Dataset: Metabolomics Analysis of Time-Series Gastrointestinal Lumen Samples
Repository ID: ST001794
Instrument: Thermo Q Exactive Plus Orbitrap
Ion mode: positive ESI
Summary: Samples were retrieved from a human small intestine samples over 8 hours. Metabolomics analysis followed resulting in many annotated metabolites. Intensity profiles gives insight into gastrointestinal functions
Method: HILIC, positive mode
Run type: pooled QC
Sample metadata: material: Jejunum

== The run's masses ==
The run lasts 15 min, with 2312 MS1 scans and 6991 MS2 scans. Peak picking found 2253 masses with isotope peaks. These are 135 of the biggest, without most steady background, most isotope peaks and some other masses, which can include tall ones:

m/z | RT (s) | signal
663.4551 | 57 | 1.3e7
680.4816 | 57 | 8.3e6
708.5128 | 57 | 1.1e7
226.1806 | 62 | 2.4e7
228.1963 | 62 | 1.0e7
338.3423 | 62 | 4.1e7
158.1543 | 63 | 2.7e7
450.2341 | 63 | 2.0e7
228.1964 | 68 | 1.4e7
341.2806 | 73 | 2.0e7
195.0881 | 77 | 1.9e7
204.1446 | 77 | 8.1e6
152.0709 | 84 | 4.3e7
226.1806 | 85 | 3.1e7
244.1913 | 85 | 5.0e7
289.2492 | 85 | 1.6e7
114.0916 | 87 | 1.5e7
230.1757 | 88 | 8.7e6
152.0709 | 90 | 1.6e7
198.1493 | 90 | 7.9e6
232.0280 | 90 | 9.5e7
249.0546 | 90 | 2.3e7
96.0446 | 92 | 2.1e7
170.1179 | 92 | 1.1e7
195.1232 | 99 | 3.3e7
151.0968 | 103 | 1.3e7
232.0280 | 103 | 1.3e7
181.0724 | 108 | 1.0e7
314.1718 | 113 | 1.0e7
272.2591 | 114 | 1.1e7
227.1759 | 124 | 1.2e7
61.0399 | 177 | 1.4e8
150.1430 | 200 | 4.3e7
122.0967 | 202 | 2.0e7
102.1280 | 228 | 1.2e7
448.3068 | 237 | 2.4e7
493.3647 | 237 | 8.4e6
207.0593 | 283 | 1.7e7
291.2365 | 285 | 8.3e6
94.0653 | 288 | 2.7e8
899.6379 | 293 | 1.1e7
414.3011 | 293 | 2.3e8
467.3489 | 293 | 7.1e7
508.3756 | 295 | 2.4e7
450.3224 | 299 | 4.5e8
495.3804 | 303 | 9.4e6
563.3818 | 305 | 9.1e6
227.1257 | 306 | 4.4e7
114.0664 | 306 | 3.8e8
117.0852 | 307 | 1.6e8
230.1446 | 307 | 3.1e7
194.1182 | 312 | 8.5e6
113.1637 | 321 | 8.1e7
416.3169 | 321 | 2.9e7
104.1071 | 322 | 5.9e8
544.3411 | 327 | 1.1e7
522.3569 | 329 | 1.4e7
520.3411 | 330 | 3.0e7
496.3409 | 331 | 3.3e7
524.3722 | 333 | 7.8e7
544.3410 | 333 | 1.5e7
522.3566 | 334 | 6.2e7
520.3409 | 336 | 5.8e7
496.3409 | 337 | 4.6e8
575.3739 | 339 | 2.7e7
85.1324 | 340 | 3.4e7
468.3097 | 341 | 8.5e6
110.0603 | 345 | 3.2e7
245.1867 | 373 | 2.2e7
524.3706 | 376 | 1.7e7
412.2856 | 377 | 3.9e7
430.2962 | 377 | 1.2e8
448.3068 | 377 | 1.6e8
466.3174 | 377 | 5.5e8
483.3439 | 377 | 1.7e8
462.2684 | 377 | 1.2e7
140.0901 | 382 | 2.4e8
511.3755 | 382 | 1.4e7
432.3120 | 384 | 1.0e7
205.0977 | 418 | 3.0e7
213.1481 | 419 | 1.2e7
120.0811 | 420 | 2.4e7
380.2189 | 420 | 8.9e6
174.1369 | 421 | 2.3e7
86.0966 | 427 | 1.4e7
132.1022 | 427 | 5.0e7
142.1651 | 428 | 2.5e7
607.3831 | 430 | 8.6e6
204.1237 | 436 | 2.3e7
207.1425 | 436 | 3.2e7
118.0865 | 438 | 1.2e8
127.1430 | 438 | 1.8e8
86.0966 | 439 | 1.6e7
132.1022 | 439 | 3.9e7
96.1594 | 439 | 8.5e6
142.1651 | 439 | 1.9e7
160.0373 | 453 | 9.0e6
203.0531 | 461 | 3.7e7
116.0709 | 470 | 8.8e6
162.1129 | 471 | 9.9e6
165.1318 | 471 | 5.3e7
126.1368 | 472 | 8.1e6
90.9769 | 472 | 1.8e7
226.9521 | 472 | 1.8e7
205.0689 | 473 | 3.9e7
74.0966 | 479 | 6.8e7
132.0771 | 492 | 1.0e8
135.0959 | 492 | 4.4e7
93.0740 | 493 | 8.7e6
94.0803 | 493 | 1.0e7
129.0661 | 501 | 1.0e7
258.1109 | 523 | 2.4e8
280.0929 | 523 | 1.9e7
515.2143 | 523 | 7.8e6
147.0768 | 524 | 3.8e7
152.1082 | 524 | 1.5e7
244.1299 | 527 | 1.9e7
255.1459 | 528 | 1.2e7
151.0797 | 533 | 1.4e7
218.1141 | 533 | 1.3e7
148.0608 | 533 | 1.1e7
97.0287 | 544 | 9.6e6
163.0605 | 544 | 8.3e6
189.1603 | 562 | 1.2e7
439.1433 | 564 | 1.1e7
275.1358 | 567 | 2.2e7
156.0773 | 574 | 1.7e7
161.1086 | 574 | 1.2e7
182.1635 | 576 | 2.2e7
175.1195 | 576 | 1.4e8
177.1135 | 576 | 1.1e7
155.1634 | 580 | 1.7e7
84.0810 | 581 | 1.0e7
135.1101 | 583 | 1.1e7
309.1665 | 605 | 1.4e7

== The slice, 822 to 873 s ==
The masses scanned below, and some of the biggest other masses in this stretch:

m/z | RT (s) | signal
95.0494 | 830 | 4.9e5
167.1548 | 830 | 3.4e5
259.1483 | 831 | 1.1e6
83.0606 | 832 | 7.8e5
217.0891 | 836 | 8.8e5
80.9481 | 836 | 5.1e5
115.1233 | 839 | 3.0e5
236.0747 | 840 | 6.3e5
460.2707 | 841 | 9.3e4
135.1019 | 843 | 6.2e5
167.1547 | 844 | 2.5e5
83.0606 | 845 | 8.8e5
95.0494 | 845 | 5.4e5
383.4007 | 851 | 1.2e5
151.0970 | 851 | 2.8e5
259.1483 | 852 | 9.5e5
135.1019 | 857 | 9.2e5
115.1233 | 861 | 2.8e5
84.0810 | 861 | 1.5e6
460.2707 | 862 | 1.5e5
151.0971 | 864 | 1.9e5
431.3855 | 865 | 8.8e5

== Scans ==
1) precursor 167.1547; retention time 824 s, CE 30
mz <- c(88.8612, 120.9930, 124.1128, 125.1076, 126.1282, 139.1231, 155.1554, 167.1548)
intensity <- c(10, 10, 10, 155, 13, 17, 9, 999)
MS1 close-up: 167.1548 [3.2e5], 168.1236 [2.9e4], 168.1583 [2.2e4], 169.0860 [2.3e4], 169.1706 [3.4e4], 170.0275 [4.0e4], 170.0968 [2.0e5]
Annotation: Composition C10H19N2+; not identified further.
Fragment ions:
m/z 167.1548 C10H19N2+ precursor
m/z 139.1231 C8H15N2+ (loss of C2H4)
m/z 126.1282 C8H16N+ (loss of C2H3N)
m/z 125.1076 C7H13N2+ (loss of C3H6)
m/z 124.1128 C8H14N+ (loss of C2H5N)

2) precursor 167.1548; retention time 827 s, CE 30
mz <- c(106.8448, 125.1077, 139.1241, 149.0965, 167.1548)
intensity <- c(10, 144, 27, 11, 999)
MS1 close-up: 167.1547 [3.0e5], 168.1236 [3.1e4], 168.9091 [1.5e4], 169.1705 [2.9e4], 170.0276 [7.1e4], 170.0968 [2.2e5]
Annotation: Composition C10H19N2+; not identified further.
Fragment ions:
m/z 167.1548 C10H19N2+ precursor
m/z 139.1241 C8H15N2+ (loss of C2H4)
m/z 125.1077 C7H13N2+ (loss of C3H6)

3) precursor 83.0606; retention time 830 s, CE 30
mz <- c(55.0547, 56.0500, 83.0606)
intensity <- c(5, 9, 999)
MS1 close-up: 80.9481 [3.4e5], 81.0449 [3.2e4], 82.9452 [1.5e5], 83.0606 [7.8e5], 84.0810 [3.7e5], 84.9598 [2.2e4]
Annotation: Ion C4H7N2+, likely [M+H]+ of C4H6N2; structure open.
Ranked candidates for C4H6N2 [M+H]+:
Fomepizole, Cc1cn[nH]c1 (0.35)
4-methylimidazole, Cc1cnc[nH]1 (0.05)
N-methylpyrazole, Cn1cccn1 (0.04)
5-methyl-1H-pyrazole, Cc1ccn[nH]1 (0.03)
1-Methylimidazole, Cn1ccnc1 (0.03)
other (0.50)
Fragment ions:
m/z 83.0606 C4H7N2+ precursor
m/z 56.0500 C3H6N+ (loss of HCN)

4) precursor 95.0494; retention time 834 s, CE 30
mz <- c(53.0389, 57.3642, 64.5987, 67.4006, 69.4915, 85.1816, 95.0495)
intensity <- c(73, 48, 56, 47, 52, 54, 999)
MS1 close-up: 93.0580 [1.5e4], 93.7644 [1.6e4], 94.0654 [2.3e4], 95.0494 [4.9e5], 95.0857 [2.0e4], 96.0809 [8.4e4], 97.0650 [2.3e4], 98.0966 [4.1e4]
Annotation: Composition C6H7O+; not identified further. A better scan would help confirm this.

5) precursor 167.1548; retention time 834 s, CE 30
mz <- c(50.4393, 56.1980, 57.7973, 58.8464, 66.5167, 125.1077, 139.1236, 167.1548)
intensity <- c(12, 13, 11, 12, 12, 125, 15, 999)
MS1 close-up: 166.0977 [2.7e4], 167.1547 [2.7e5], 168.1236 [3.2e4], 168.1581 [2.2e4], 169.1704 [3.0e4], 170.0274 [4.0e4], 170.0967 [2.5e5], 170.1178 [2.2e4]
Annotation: Composition C10H19N2+; not identified further.
Fragment ions:
m/z 167.1548 C10H19N2+ precursor
m/z 139.1236 C8H15N2+ (loss of C2H4)
m/z 125.1077 C7H13N2+ (loss of C3H6)

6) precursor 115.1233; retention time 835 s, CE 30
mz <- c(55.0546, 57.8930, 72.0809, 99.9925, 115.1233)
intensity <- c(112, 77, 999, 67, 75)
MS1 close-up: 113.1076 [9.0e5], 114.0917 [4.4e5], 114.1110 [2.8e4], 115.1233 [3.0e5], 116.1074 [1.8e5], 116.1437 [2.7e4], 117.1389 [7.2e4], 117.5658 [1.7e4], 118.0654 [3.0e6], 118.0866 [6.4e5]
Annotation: Ion C6H15N2+, likely [M+H]+ of C6H14N2; structure open.
Ranked candidates for C6H14N2 [M+H]+:
1-ethylpiperazine, CCN1CCNCC1 (0.09)
1,2-diethyl-3-methyldiaziridine, CCN1C(C)N1CC (0.03)
other (0.88)
Fragment ions:
m/z 115.1233 C6H15N2+ precursor
m/z 72.0809 C4H10N+ (loss of C2H5N)
m/z 55.0546 C4H7+ (loss of C2H8N2)

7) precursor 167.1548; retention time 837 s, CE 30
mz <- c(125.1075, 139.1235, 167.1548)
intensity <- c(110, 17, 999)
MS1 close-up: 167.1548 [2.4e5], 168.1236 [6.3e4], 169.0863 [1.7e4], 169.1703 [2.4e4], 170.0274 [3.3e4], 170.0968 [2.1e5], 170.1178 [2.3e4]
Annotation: Composition C10H19N2+; not identified further.
Fragment ions:
m/z 167.1548 C10H19N2+ precursor
m/z 139.1235 C8H15N2+ (loss of C2H4)
m/z 125.1075 C7H13N2+ (loss of C3H6)

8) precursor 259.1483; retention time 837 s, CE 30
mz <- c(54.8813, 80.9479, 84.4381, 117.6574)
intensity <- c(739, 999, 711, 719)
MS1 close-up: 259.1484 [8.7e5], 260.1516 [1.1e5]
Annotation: Reads as inorganic or metal-containing ion. A better scan would help confirm this.

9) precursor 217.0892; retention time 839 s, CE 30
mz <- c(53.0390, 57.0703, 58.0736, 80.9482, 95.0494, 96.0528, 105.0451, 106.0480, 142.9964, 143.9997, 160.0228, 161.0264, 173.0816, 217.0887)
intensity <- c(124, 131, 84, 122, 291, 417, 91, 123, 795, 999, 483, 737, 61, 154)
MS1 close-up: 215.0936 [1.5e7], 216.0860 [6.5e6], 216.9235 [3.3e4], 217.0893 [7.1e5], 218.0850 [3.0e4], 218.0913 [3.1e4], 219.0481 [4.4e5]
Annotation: Precursor loses C4H8 to 161.0264. Low-mass fragments fit 95.0494 C6H7O+, 57.0703 C4H9+, 53.0390 C4H5+.

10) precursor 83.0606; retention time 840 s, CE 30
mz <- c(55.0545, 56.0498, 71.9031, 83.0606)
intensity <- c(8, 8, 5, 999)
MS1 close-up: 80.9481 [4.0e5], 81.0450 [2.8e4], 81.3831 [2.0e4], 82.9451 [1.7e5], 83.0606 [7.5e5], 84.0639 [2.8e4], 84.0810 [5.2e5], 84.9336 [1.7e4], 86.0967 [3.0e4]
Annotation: Ion C4H7N2+, likely [M+H]+ of C4H6N2; structure open.

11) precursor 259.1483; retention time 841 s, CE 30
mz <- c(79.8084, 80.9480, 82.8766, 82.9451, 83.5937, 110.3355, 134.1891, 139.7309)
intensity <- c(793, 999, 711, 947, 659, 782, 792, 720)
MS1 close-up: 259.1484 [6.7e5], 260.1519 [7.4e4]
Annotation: Reads as inorganic or metal-containing ion. A better scan would help confirm this.

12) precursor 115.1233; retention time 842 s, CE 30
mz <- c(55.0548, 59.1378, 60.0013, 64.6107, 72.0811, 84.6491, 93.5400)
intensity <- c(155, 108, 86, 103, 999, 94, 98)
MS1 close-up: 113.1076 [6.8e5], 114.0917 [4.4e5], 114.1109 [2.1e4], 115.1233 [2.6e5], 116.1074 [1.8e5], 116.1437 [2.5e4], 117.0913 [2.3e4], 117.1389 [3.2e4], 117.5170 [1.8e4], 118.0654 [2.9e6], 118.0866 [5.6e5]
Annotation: Ion C6H15N2+, likely [M+H]+ of C6H14N2; structure open.
Fragment ions:
m/z 72.0811 C4H10N+ (loss of C2H5N)
m/z 55.0548 C4H7+ (loss of C2H8N2)

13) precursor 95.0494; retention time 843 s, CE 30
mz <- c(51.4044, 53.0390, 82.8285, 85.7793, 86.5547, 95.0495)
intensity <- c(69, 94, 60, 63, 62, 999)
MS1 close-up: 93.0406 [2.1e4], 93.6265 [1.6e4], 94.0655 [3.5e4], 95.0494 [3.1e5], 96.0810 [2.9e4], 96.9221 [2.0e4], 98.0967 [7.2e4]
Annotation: Composition C6H7O+; not identified further. A better scan would help confirm this.

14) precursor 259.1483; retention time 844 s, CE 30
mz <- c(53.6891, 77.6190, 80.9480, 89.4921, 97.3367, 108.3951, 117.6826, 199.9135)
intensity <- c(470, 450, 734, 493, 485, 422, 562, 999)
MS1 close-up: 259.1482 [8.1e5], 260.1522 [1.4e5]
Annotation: Reads as inorganic or metal-containing ion. A better scan would help confirm this.

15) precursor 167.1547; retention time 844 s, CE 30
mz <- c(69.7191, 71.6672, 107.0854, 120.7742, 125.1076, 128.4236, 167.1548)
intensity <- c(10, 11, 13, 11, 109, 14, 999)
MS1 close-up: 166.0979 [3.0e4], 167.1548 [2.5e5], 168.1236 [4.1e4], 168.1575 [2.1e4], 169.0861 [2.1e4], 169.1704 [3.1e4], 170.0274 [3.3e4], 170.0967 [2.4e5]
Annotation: Composition C10H19N2+; not identified further.
Fragment ions:
m/z 167.1548 C10H19N2+ precursor
m/z 125.1076 C7H13N2+ (loss of C3H6)
m/z 107.0854 C8H11+ (loss of C2H8N2)

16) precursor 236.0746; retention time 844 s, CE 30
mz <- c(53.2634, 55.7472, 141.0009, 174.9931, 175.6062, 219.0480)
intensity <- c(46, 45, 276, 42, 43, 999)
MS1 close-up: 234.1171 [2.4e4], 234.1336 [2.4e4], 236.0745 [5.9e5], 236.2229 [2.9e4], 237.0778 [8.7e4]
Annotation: Composition C12H14NO2S+; not identified further.
Fragment ions:
m/z 219.0480 C12H11O2S+ (loss of NH3)
m/z 141.0009 C6H5O2S+ (loss of C6H9N)

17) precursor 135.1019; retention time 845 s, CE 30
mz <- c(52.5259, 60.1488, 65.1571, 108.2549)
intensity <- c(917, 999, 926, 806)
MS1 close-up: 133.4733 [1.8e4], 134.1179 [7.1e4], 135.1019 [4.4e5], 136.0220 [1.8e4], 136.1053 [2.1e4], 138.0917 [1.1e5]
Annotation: Composition C6H15O3+; not identified further. A better scan would help confirm this. Some main peaks are unassigned, so the spectrum may be mixed.

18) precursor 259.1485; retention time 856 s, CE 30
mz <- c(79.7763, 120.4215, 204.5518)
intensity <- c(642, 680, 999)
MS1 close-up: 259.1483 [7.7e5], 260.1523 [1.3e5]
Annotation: Reads as inorganic or metal-containing ion. A better scan would help confirm this.

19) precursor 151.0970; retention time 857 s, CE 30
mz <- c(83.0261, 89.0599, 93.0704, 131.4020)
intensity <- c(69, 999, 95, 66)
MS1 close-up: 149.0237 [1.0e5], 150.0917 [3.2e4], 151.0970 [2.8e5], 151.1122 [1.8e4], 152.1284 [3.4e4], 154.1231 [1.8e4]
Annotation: Composition C6H15O4+; not identified further.
Ranked candidates for C6H14O4 [M+H]+:
Triethylene glycol, OCCOCCOCCO (0.21)
other (0.79)
Fragment ions:
m/z 89.0599 C4H9O2+ (loss of C2H6O2)

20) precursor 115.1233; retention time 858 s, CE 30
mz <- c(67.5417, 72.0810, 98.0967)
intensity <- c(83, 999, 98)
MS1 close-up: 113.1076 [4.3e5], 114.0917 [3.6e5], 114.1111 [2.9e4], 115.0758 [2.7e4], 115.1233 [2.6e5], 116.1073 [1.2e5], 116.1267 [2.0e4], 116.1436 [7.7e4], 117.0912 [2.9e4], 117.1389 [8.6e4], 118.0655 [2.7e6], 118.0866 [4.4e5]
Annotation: Composition C6H15N2+; not identified further.
Fragment ions:
m/z 98.0967 C6H12N+ (loss of NH3)
m/z 72.0810 C4H10N+ (loss of C2H5N)

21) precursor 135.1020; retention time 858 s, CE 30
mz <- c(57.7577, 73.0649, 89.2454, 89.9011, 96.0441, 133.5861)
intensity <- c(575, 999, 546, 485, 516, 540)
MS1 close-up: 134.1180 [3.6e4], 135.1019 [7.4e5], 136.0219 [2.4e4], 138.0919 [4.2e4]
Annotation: Ion C6H15O3+, likely [M+H]+ of C6H14O3; structure open. Some main peaks are unassigned, so the spectrum may be mixed.

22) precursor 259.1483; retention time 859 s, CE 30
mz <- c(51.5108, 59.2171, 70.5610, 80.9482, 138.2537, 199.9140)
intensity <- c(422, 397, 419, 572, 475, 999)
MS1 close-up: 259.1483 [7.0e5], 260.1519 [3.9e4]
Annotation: Reads as inorganic or metal-containing ion. A better scan would help confirm this.

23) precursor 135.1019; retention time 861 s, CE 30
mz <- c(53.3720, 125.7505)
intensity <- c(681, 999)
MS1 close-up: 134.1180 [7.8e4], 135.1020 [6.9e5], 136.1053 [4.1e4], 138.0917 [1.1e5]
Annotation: Composition C6H15O3+; not identified further. A better scan would help confirm this. Some main peaks are unassigned, so the spectrum may be mixed.

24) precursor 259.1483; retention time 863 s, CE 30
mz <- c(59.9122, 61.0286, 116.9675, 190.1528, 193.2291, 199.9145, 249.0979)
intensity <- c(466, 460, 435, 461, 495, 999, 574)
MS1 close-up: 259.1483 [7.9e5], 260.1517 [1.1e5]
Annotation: Reads as inorganic or metal-containing ion. A better scan would help confirm this.

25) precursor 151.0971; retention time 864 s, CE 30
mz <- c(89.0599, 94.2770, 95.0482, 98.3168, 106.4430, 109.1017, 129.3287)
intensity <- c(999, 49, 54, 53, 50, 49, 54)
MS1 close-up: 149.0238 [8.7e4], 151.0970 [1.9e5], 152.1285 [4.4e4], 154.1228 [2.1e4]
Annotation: Composition C6H15O4+; not identified further.
Ranked candidates for C6H14O4 [M+H]+:
Triethylene glycol, OCCOCCOCCO (0.11)
other (0.89)
Fragment ions:
m/z 89.0599 C4H9O2+ (loss of C2H6O2)

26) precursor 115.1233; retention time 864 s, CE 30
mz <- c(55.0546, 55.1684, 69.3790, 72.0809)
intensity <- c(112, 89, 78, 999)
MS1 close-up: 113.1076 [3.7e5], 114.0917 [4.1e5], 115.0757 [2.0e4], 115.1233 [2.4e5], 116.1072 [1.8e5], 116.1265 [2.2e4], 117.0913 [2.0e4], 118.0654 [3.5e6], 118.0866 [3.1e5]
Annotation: Ion C6H15N2+, likely [M+H]+ of C6H14N2; structure open.
Fragment ions:
m/z 72.0809 C4H10N+ (loss of C2H5N)
m/z 55.0546 C4H7+ (loss of C2H8N2)

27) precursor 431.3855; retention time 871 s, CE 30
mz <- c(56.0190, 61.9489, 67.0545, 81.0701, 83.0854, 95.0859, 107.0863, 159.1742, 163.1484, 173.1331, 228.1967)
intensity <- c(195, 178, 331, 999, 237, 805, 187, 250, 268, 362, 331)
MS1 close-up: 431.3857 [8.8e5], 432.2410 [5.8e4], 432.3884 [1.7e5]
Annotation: Level 4: C24H51N2O4+.
Fragment ions:
m/z 228.1967 C13H26NO2+
m/z 173.1331 C13H17+
m/z 163.1484 C12H19+
m/z 159.1742 C10H23O+
m/z 107.0863 C8H11+
m/z 95.0859 C7H11+
m/z 83.0854 C6H11+
m/z 81.0701 C6H9+
m/z 67.0545 C5H7+

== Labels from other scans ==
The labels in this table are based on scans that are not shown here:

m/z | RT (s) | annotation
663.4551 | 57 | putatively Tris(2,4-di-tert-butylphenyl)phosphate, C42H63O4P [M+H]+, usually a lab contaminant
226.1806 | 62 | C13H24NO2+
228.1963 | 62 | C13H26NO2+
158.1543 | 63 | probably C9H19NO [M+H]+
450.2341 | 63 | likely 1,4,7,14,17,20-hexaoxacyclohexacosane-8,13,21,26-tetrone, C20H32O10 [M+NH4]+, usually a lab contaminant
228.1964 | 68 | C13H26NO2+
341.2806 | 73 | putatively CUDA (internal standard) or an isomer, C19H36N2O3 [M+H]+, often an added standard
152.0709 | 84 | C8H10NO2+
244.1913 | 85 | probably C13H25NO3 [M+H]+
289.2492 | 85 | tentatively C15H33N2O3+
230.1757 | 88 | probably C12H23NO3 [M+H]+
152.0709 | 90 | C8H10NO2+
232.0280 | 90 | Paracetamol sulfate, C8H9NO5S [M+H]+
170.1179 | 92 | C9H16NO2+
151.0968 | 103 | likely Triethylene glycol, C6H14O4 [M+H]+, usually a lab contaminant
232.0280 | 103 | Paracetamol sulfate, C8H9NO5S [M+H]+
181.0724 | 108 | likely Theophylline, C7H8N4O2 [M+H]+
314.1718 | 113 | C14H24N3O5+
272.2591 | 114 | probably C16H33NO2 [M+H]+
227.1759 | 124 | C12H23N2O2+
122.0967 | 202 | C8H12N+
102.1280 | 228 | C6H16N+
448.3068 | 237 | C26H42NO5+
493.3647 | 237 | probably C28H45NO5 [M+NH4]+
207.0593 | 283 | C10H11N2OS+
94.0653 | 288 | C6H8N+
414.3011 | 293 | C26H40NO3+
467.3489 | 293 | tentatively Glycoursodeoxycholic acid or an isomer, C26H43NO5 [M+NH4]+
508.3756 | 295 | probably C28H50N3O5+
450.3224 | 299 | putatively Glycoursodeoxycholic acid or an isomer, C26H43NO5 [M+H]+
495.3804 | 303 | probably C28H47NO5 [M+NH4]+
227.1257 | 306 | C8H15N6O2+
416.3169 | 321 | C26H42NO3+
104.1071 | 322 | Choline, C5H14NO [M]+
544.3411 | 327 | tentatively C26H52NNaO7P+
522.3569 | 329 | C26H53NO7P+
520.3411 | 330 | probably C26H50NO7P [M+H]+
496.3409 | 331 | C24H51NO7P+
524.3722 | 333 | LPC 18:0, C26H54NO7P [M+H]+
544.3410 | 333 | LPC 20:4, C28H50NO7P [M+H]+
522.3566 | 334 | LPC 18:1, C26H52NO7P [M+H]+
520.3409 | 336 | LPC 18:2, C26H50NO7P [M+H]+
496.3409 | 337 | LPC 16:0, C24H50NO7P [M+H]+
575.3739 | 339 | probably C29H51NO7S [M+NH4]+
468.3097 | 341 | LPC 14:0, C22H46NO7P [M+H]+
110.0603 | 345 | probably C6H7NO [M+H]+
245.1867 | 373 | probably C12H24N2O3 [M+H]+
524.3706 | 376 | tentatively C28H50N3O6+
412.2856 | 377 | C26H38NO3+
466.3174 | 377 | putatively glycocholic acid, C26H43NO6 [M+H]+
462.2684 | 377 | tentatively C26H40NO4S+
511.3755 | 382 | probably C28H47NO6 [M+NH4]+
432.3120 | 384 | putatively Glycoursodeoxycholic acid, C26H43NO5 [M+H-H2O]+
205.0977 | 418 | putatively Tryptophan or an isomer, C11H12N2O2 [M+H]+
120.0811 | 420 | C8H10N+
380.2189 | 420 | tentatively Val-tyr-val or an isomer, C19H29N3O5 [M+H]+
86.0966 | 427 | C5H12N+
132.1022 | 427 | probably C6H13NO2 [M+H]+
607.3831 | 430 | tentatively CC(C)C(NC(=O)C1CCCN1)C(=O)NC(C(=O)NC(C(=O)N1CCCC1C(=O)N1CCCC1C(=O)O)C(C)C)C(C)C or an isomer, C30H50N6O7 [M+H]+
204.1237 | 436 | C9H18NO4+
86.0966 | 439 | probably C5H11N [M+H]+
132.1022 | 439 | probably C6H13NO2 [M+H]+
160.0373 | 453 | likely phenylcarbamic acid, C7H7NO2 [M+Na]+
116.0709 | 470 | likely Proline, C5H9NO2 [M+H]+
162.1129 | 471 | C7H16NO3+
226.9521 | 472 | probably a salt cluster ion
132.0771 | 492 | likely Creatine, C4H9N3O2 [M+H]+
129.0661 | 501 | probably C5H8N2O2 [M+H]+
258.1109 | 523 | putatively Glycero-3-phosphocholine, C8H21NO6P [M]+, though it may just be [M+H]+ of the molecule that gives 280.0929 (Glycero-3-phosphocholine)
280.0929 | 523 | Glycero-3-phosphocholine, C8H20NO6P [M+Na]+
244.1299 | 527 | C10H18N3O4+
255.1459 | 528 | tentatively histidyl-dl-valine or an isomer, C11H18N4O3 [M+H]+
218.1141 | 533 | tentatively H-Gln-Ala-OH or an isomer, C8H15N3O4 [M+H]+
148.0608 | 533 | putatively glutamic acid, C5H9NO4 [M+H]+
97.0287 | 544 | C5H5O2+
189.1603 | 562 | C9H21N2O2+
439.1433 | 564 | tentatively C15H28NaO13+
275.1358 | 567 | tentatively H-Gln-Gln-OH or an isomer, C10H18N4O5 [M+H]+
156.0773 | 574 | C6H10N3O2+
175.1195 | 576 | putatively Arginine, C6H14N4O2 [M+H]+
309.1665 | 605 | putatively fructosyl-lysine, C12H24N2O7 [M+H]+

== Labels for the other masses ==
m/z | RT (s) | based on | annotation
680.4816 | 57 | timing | probably [M+NH4]+ of the molecule that gives 663.4551 (putatively Tris(2,4-di-tert-butylphenyl)phosphate), usually a lab contaminant
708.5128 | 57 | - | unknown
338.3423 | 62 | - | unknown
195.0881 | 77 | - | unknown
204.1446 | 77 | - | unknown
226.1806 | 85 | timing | probably [M+H-H2O]+ of the molecule that gives 244.1913 (C13H25NO3)
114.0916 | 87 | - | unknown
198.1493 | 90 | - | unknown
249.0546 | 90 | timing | probably [M+NH4]+ of the molecule that gives 232.0280 (Paracetamol sulfate)
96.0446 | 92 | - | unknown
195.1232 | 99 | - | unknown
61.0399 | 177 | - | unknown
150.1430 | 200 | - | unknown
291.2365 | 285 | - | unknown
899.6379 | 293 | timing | probably [2M+H]+ of the molecule that gives 467.3489 (tentatively Glycoursodeoxycholic acid or an isomer)
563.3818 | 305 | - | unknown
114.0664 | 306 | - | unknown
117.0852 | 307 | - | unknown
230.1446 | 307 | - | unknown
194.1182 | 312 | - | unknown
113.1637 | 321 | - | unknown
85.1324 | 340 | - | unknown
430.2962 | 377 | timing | probably [M+H-2H2O]+ of the molecule that gives 466.3174 (putatively glycocholic acid)
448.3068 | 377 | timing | probably [M+H-H2O]+ of the molecule that gives 466.3174 (putatively glycocholic acid)
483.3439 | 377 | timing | probably [M+NH4]+ of the molecule that gives 466.3174 (putatively glycocholic acid)
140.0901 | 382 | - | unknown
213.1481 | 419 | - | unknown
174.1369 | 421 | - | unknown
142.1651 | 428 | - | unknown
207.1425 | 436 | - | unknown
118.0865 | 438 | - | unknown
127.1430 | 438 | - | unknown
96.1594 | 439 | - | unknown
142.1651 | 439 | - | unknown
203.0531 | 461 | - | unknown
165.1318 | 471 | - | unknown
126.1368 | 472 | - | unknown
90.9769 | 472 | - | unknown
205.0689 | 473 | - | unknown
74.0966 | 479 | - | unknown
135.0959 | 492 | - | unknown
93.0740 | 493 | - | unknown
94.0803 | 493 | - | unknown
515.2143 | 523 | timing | probably [2M+H]+ of the molecule that gives 280.0929 (Glycero-3-phosphocholine)
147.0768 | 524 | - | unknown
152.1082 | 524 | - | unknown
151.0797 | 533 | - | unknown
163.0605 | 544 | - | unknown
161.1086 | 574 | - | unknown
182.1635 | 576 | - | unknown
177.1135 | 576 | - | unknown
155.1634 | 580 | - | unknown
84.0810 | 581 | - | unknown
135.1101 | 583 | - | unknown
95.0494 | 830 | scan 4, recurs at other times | probably C6H7O+ (perhaps background, or a peak's tail)
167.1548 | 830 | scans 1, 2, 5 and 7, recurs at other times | C10H19N2+ (perhaps background, or a peak's tail)
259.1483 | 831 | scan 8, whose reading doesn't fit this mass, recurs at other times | unknown (perhaps background, or a peak's tail)
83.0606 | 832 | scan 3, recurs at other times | probably C4H6N2 [M+H]+ (perhaps background, or a peak's tail)
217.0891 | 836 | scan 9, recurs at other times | unknown (perhaps background, or a peak's tail)
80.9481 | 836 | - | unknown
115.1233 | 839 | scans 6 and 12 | probably C6H14N2 [M+H]+
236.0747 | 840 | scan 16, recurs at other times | C12H14NO2S+ (perhaps background, or a peak's tail)
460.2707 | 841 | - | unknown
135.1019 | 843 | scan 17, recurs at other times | probably C6H15O3+ (the spectrum may be mixed) (perhaps background, or a peak's tail)
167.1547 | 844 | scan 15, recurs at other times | C10H19N2+ (perhaps background, or a peak's tail)
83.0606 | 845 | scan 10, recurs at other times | probably C4H6N2 [M+H]+ (perhaps background, or a peak's tail)
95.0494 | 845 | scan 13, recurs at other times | probably C6H7O+ (perhaps background, or a peak's tail)
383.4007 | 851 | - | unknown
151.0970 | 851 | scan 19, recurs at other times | C6H15O4+ (perhaps background, or a peak's tail)
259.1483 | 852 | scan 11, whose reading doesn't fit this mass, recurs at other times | unknown (perhaps background, or a peak's tail)
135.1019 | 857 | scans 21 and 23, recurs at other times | probably C6H14O3 [M+H]+ (the spectrum may be mixed) (perhaps background, or a peak's tail)
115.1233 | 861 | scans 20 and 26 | probably C6H14N2 [M+H]+
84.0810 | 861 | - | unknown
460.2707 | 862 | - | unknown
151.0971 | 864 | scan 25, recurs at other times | C6H15O4+ (perhaps background, or a peak's tail)
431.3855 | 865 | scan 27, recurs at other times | C24H51N2O4+ (perhaps background, or a peak's tail)

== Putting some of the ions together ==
- At 57 s, 2 masses probably come from one molecule, putatively Tris(2,4-di-tert-butylphenyl)phosphate (C42H63O4P), usually a lab contaminant: 663.4551 [M+H]+ and 680.4816 [M+NH4]+.
- At 85 s, 2 masses probably come from one molecule, C13H25NO3: 244.1913 [M+H]+ and 226.1806 [M+H-H2O]+.
- At 90 s, 2 masses probably come from one molecule, Paracetamol sulfate (C8H9NO5S): 232.0280 [M+H]+ and 249.0546 [M+NH4]+.
- At 293 s, 2 masses probably come from one molecule, tentatively Glycoursodeoxycholic acid or an isomer (C26H43NO5): 467.3489 [M+NH4]+ and 899.6379 [2M+H]+.
- At 377 s, 4 masses probably come from one molecule, putatively glycocholic acid (C26H43NO6): 466.3174 [M+H]+, 483.3439 [M+NH4]+, 448.3068 [M+H-H2O]+ and 430.2962 [M+H-2H2O]+.
- At 523 s, 2 masses probably come from one molecule, Glycero-3-phosphocholine (C8H20NO6P): 280.0929 [M+Na]+ and 515.2143 [2M+H]+.